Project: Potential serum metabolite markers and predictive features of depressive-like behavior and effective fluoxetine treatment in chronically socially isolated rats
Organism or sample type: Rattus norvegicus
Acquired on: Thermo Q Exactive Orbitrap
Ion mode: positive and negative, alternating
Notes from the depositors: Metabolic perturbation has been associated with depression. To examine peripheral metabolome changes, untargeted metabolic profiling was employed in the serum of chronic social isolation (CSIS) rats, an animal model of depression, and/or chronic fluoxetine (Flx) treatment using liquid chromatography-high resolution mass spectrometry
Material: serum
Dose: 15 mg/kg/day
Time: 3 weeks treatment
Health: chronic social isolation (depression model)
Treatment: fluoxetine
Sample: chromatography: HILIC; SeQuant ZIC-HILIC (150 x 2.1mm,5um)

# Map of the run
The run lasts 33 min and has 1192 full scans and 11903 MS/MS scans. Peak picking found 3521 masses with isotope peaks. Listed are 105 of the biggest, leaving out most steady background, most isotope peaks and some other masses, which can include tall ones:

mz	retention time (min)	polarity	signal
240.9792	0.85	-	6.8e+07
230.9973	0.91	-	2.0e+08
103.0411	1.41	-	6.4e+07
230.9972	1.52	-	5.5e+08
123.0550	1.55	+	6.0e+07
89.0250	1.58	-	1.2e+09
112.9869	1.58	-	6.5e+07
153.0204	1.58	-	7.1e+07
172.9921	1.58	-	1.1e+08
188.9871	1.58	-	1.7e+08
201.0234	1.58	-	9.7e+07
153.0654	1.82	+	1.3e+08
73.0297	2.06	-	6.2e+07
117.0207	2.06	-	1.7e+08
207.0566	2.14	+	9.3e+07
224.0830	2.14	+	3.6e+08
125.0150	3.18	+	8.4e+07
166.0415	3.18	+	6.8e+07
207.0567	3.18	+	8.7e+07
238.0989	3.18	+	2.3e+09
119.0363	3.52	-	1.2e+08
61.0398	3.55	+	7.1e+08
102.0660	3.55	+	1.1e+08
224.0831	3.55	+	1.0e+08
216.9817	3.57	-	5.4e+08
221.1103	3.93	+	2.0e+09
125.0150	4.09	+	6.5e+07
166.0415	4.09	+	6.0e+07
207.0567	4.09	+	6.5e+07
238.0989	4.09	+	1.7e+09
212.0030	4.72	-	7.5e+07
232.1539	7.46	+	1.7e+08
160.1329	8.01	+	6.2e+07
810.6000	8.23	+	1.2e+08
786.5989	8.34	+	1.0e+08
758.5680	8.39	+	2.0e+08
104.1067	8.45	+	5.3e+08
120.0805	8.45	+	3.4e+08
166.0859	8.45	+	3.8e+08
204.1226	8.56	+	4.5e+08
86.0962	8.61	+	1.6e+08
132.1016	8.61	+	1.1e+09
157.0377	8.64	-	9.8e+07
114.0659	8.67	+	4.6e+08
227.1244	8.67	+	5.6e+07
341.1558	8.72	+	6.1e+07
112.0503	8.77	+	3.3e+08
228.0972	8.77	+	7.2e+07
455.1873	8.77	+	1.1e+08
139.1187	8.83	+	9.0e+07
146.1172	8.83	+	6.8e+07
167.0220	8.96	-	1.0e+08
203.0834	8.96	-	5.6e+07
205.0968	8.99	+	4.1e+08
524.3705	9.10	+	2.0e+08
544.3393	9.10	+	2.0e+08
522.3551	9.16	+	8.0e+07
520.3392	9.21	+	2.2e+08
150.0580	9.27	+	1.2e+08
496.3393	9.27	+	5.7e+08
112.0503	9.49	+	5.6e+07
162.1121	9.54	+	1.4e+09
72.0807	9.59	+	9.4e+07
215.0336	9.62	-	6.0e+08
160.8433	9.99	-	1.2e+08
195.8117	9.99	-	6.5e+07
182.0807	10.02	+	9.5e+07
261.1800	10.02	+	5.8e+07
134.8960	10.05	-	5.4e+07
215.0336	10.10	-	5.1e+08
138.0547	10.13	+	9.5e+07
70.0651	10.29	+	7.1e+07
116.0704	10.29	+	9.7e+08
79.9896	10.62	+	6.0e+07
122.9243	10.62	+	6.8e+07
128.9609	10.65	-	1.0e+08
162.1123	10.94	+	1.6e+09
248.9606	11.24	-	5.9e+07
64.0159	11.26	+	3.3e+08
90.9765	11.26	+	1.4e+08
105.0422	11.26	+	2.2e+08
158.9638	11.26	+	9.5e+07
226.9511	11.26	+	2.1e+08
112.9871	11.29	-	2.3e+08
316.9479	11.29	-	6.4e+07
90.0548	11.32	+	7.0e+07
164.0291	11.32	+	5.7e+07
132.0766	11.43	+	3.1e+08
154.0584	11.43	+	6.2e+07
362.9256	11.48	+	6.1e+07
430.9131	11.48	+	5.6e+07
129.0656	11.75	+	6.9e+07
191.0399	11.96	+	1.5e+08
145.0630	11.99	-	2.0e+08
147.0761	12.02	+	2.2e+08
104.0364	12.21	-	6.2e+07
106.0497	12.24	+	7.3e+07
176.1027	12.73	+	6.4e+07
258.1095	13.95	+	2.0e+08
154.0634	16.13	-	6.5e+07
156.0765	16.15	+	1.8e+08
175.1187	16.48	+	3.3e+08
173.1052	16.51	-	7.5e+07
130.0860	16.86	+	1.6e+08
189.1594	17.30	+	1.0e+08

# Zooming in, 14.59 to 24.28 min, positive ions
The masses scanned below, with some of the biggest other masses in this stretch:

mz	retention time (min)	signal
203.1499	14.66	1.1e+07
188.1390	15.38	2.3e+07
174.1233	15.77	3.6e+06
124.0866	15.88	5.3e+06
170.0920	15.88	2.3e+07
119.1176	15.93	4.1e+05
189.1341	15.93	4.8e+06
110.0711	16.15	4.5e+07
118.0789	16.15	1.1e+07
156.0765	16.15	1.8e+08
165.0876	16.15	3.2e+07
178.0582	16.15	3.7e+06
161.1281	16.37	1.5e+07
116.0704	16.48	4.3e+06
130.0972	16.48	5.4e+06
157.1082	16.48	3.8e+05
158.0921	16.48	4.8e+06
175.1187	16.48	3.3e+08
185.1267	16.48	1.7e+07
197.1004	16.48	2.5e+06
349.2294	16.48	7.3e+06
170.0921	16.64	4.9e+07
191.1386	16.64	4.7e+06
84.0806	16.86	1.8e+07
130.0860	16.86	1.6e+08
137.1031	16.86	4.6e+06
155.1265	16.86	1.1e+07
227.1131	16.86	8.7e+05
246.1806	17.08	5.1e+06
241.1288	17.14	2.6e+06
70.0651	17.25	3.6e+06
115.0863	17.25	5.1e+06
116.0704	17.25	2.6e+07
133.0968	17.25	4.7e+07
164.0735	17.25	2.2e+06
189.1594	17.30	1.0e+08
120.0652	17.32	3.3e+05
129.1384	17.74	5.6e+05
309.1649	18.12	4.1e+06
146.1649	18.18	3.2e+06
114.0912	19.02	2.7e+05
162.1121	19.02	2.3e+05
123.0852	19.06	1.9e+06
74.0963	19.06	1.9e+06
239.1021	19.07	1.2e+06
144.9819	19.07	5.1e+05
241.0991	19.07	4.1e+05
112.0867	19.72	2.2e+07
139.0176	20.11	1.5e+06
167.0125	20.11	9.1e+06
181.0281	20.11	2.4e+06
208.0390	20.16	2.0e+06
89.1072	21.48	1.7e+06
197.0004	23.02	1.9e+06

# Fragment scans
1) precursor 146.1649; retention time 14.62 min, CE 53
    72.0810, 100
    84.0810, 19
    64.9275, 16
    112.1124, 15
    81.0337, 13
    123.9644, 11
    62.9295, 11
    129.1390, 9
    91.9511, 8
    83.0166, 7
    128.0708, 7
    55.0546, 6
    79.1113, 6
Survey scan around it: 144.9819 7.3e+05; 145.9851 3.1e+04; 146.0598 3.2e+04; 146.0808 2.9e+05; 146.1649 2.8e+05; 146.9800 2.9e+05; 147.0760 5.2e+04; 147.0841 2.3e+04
Likely spermidine, NCCCCNCCCN or a close isomer (C7H19N3, [M+H]+). The spectrum may be mixed.
Fragment ions: m/z 55.0546 C4H7+; m/z 72.0810 C4H10N+; m/z 129.1390 C7H17N2+
Ranked candidates for C7H19N3 [M+H]+: spermidine, NCCCCNCCCN: 0.44; not listed: 0.56

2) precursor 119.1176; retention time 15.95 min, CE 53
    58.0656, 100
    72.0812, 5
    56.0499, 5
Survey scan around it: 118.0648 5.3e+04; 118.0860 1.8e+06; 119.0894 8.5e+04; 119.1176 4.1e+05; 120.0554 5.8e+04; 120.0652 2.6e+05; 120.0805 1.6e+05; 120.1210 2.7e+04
Ion C5H15N2O+, likely [M+H]+ of C5H14N2O; structure open. Class: Organonitrogen compounds.
Fragment ions: m/z 56.0499 C3H6N+; m/z 58.0656 C3H8N+; m/z 72.0812 C4H10N+

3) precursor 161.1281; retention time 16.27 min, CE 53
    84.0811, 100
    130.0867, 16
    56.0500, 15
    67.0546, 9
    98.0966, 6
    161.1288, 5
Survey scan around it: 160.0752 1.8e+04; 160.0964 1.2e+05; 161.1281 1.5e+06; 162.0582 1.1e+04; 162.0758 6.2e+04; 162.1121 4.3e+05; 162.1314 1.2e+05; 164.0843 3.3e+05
Level 2: N-Methyllysine | C7H16N2O2 | [M+H]+ | N(C)CCCCC(N)C(=O)O No standard was run, so an isomer is possible.
Fragment ions: m/z 56.0500 C3H6N+; m/z 67.0546 C5H7+; m/z 84.0811 C5H10N+; m/z 98.0966 C6H12N+; m/z 130.0867 C6H12NO2+; m/z 161.1288 precursor

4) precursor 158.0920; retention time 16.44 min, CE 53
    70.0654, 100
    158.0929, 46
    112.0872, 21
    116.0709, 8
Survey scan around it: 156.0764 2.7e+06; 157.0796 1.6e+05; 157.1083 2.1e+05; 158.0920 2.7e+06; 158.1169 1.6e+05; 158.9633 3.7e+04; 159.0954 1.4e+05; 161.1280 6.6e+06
Ion C6H12N3O2+, likely [M+H]+ of C6H11N3O2; structure open.
Fragment ions: m/z 70.0654 C4H8N+; m/z 112.0872 C5H10N3+; m/z 116.0709 C5H10NO2+; m/z 158.0929 precursor
Ranked candidates for C6H11N3O2 [M+H]+: 2-amino-5-(cyanoamino)pentanoic acid, N#CNCCCC(N)C(=O)O: 0.30; NC1=NCCCC(C(=O)O)N1: 0.23; 2-amino-2-(propyliminomethylimino)acetic acid, CCCN=CN=C(N)C(=O)O: 0.04; not listed: 0.43

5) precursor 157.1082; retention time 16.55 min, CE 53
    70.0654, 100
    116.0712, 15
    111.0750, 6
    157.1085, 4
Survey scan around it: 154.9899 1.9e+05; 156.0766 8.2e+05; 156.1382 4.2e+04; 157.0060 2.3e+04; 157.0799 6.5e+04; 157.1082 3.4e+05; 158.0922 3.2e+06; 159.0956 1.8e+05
Ion formula C6H13N4O+; adduct and structure open.
Fragment ions: m/z 70.0654 C4H8N+; m/z 157.1085 precursor

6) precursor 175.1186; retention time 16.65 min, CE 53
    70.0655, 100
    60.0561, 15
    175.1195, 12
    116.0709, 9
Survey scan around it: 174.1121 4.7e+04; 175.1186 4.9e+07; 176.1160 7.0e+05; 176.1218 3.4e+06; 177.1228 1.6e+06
[M+H]+, C6H14N4O2, N=C(N)NCCCC(N)C(=O)O, Arginine [level 2].
Fragment ions: m/z 70.0655 C4H8N+; m/z 116.0709 C5H10NO2+; m/z 175.1195 precursor

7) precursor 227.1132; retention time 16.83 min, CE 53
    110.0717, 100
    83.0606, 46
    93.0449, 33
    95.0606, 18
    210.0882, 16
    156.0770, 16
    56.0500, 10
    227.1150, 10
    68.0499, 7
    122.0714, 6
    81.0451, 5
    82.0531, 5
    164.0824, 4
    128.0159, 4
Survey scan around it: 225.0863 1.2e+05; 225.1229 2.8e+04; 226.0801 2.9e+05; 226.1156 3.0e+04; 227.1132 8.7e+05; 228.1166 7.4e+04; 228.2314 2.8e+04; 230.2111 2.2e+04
[M+H]+, C9H14N4O3, NCCC(=O)NC(Cc1cnc[nH]1)C(=O)O, Carnosine [level 2] Stereochemistry is not determined.
Fragment ions: m/z 56.0500 C3H6N+; m/z 68.0499 C4H6N+; m/z 81.0451 C4H5N2+; m/z 83.0606 C4H7N2+; m/z 93.0449 C5H5N2+; m/z 95.0606 C5H7N2+; m/z 110.0717 C5H8N3+ histidine immonium; m/z 122.0714 C6H8N3+; m/z 227.1150 precursor

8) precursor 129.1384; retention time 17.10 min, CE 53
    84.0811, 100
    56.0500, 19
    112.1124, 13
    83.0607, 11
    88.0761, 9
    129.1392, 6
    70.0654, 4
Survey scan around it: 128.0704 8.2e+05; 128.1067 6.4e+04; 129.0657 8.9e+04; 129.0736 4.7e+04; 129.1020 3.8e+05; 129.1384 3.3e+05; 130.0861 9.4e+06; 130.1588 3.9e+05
Ion C7H17N2+, likely [M+H]+ of C7H16N2; structure open. The spectrum may be mixed.
Fragment ions: m/z 56.0500 C3H6N+; m/z 70.0654 C4H8N+; m/z 84.0811 C5H10N+; m/z 112.1124 C7H14N+; m/z 129.1392 precursor

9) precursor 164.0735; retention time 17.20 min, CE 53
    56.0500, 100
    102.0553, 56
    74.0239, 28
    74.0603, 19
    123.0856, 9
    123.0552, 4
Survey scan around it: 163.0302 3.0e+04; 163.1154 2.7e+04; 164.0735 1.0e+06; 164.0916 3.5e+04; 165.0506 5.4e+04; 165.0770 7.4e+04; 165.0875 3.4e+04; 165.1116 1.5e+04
Ion formula C6H14NO2S+; adduct and structure open.
Fragment ions: m/z 56.0500 C3H6N+; m/z 74.0239 C2H4NO2+; m/z 74.0603 C3H8NO+; m/z 102.0553 C4H8NO2+

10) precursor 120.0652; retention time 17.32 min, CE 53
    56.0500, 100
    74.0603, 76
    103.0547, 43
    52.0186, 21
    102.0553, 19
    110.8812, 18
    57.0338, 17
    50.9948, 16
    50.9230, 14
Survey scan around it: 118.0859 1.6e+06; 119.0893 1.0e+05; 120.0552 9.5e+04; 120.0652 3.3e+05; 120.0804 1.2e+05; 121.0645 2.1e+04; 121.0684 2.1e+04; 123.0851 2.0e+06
Likely threonine, CC(O)C(N)C(=O)O (C4H9NO3, [M+H]+).
Fragment ions: m/z 52.0186 C3H2N+; m/z 56.0500 C3H6N+; m/z 57.0338 C3H5O+; m/z 74.0603 C3H8NO+; m/z 102.0553 C4H8NO2+
Ranked candidates for C4H9NO3 [M+H]+: threonine, CC(O)C(N)C(=O)O: 0.73; N-(1,2-dihydroxypropyl)formamide, CC(O)C(O)NC=O: 0.04; not listed: 0.23

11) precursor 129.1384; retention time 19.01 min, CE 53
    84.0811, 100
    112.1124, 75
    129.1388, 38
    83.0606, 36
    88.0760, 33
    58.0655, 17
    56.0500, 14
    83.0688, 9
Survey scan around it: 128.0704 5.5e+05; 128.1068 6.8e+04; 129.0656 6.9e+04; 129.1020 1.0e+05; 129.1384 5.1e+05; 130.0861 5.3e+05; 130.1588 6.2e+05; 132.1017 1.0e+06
Ion C7H17N2+, likely [M+H]+ of C7H16N2; structure open.
Fragment ions: m/z 56.0500 C3H6N+; m/z 58.0655 C3H8N+; m/z 84.0811 C5H10N+; m/z 112.1124 C7H14N+; m/z 129.1388 precursor

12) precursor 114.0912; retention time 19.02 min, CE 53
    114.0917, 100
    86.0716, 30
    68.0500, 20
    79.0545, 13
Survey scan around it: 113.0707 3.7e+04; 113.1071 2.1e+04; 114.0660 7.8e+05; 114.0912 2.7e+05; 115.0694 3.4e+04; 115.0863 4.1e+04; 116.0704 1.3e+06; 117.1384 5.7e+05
Ion C6H12NO+, likely [M+H]+ of C6H11NO; structure open. The spectrum may be mixed.
Fragment ions: m/z 68.0500 C4H6N+; m/z 79.0545 C6H7+; m/z 114.0917 precursor
Ranked candidates for C6H11NO [M+H]+: 8-oxa-3-azabicyclo[3.2.1]octane, C1CC2CNCC1O2: 0.08; 7-oxabicyclo[2.2.1]heptan-2-amine, NC1CC2CCC1O2: 0.08; CC1C=NC(CO)C1 (in silico): 0.03; not listed: 0.81

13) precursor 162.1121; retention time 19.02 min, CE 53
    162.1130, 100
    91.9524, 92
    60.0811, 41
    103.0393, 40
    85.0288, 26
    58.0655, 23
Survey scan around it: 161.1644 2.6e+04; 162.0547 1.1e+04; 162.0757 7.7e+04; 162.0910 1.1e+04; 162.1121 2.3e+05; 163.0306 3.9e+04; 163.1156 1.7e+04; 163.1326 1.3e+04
Ion formula C7H16NO3+; adduct and structure open.
Fragment ions: m/z 58.0655 C3H8N+; m/z 60.0811 C3H10N+; m/z 85.0288 C4H5O2+; m/z 103.0393 C4H7O3+; m/z 162.1130 precursor

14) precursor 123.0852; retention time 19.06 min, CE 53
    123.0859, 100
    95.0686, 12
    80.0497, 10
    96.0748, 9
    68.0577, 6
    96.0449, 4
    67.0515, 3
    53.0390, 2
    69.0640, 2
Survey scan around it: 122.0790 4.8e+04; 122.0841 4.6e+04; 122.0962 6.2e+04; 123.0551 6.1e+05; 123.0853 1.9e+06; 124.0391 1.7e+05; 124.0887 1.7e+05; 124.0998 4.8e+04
Precursor loses HCN to 96.0748.

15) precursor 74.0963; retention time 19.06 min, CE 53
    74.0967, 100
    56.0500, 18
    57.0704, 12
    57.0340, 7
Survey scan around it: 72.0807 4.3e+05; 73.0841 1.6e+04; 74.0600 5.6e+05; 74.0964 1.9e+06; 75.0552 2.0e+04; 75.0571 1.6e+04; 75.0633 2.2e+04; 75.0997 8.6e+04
Best ion formula, uncertain: C4H12N+.

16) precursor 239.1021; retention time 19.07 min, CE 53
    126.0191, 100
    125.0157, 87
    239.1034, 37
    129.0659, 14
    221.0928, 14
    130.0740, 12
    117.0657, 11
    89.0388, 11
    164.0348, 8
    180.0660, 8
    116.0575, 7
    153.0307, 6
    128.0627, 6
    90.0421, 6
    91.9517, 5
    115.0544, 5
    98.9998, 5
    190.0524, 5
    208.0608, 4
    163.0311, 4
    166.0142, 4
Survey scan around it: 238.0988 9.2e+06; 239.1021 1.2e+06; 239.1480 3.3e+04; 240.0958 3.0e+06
Ion formula C13H17ClNO+; adduct and structure open. What was isolated is the M+1 isotope of that ion.

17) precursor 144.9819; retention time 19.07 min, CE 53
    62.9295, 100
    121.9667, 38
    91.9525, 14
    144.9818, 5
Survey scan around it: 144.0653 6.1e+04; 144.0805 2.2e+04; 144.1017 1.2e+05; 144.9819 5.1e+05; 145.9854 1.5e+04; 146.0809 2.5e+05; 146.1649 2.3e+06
Reads as inorganic or metal-containing ion.

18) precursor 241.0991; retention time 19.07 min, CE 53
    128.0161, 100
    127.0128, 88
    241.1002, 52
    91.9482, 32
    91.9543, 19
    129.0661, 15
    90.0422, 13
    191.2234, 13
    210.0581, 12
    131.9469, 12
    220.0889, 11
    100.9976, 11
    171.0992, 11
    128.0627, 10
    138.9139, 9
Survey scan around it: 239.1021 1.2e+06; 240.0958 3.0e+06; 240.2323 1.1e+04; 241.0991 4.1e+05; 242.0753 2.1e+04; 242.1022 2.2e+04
Precursor loses CH5N to 210.0581.

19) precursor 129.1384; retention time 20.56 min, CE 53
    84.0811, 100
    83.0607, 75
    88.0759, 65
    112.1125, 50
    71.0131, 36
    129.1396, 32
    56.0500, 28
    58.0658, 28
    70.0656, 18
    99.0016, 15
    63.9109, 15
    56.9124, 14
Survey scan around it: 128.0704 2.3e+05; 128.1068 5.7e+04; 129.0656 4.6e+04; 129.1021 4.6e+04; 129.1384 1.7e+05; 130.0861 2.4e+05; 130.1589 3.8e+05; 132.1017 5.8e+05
Ion C7H17N2+, likely [M+H]+ of C7H16N2; structure open.
Fragment ions: m/z 56.0500 C3H6N+; m/z 58.0658 C3H8N+; m/z 70.0656 C4H8N+; m/z 84.0811 C5H10N+; m/z 112.1125 C7H14N+; m/z 129.1396 precursor

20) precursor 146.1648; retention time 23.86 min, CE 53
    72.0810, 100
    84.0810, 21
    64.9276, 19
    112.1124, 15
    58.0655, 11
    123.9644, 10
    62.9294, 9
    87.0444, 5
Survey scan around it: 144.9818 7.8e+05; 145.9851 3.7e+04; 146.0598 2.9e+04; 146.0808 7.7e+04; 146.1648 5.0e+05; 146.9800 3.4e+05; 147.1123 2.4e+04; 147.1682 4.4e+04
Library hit: spermidine; C7H19N3; [M+H]+; NCCCCNCCCN. No standard was run, so an isomer is possible.
Fragment ions: m/z 58.0655 C3H8N+; m/z 72.0810 C4H10N+

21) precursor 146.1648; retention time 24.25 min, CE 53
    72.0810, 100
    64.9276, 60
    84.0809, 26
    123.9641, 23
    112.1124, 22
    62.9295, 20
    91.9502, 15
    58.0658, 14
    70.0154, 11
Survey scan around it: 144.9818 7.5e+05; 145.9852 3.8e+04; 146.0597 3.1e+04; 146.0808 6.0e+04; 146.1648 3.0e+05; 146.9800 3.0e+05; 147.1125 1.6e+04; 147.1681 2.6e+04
Neutral formula C7H19N3 ([M+H]+); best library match spermidine, SMILES NCCCCNCCCN.
Fragment ions: m/z 58.0658 C3H8N+; m/z 72.0810 C4H10N+

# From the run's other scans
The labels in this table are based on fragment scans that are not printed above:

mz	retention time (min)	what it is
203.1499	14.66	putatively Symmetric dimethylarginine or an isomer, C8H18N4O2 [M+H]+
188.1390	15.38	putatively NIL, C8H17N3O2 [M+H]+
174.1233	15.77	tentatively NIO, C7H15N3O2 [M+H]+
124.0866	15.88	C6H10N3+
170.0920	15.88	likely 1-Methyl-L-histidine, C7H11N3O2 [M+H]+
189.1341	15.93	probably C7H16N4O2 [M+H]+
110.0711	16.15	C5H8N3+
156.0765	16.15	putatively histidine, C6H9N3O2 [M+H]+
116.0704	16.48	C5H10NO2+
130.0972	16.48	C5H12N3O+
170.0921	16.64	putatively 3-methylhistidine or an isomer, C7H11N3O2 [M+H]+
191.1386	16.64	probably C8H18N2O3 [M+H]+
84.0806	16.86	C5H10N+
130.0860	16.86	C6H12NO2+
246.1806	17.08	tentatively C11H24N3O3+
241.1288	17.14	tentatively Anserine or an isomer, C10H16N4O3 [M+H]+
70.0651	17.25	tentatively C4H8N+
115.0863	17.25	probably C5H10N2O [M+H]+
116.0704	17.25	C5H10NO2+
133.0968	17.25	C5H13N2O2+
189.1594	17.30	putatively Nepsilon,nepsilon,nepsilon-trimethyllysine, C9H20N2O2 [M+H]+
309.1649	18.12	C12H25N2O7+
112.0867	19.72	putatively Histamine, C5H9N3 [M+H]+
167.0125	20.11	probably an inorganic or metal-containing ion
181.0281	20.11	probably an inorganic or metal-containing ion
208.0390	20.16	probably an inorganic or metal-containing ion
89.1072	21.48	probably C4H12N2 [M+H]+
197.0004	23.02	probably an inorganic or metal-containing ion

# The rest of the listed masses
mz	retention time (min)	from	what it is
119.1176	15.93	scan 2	probably C5H14N2O [M+H]+
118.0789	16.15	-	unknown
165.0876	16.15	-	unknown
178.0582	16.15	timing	probably [M+Na]+ of the molecule that gives 156.0765 (putatively histidine)
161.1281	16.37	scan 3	putatively N-Methyllysine, C7H16N2O2 [M+H]+
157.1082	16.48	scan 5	C6H13N4O+
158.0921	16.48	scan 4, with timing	probably [M+H-NH3]+ of the molecule that gives 175.1187 (putatively Arginine)
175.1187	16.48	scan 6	putatively Arginine, C6H14N4O2 [M+H]+
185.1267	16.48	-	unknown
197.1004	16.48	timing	probably [M+Na]+ of the molecule that gives 175.1187 (putatively Arginine)
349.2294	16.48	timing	probably [2M+H]+ of the molecule that gives 175.1187 (putatively Arginine)
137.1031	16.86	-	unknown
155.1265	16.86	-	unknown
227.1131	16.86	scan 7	putatively Carnosine, C9H14N4O3 [M+H]+
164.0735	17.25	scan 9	C6H14NO2S+
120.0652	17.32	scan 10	likely threonine, C4H9NO3 [M+H]+
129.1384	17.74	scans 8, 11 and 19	probably C7H16N2 [M+H]+ (the spectrum may be mixed)
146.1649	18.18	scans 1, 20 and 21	likely spermidine or an isomer, C7H19N3 [M+H]+ (the spectrum may be mixed)
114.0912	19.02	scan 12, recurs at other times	probably C6H11NO [M+H]+ (the spectrum may be mixed) (perhaps background, or a peak's tail)
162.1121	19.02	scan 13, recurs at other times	C7H16NO3+ (perhaps background, or a peak's tail)
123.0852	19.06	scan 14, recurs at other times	unknown (perhaps background, or a peak's tail)
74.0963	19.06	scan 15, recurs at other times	tentatively C4H12N+ (perhaps background, or a peak's tail)
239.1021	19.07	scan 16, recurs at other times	perhaps an isotope peak of C13H17ClNO+ (perhaps background, or a peak's tail)
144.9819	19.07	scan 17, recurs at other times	probably an inorganic or metal-containing ion (perhaps background, or a peak's tail)
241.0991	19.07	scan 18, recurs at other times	unknown (perhaps background, or a peak's tail)
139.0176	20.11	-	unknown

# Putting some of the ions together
- At 16.15 min, 2 masses probably come from one molecule, putatively histidine (C6H9N3O2): 156.0765 [M+H]+ and 178.0582 [M+Na]+.
- At 16.48 min, 4 masses probably come from one molecule, putatively Arginine (C6H14N4O2): 175.1187 [M+H]+, 197.1004 [M+Na]+, 349.2294 [2M+H]+ and 158.0921 [M+H-NH3]+.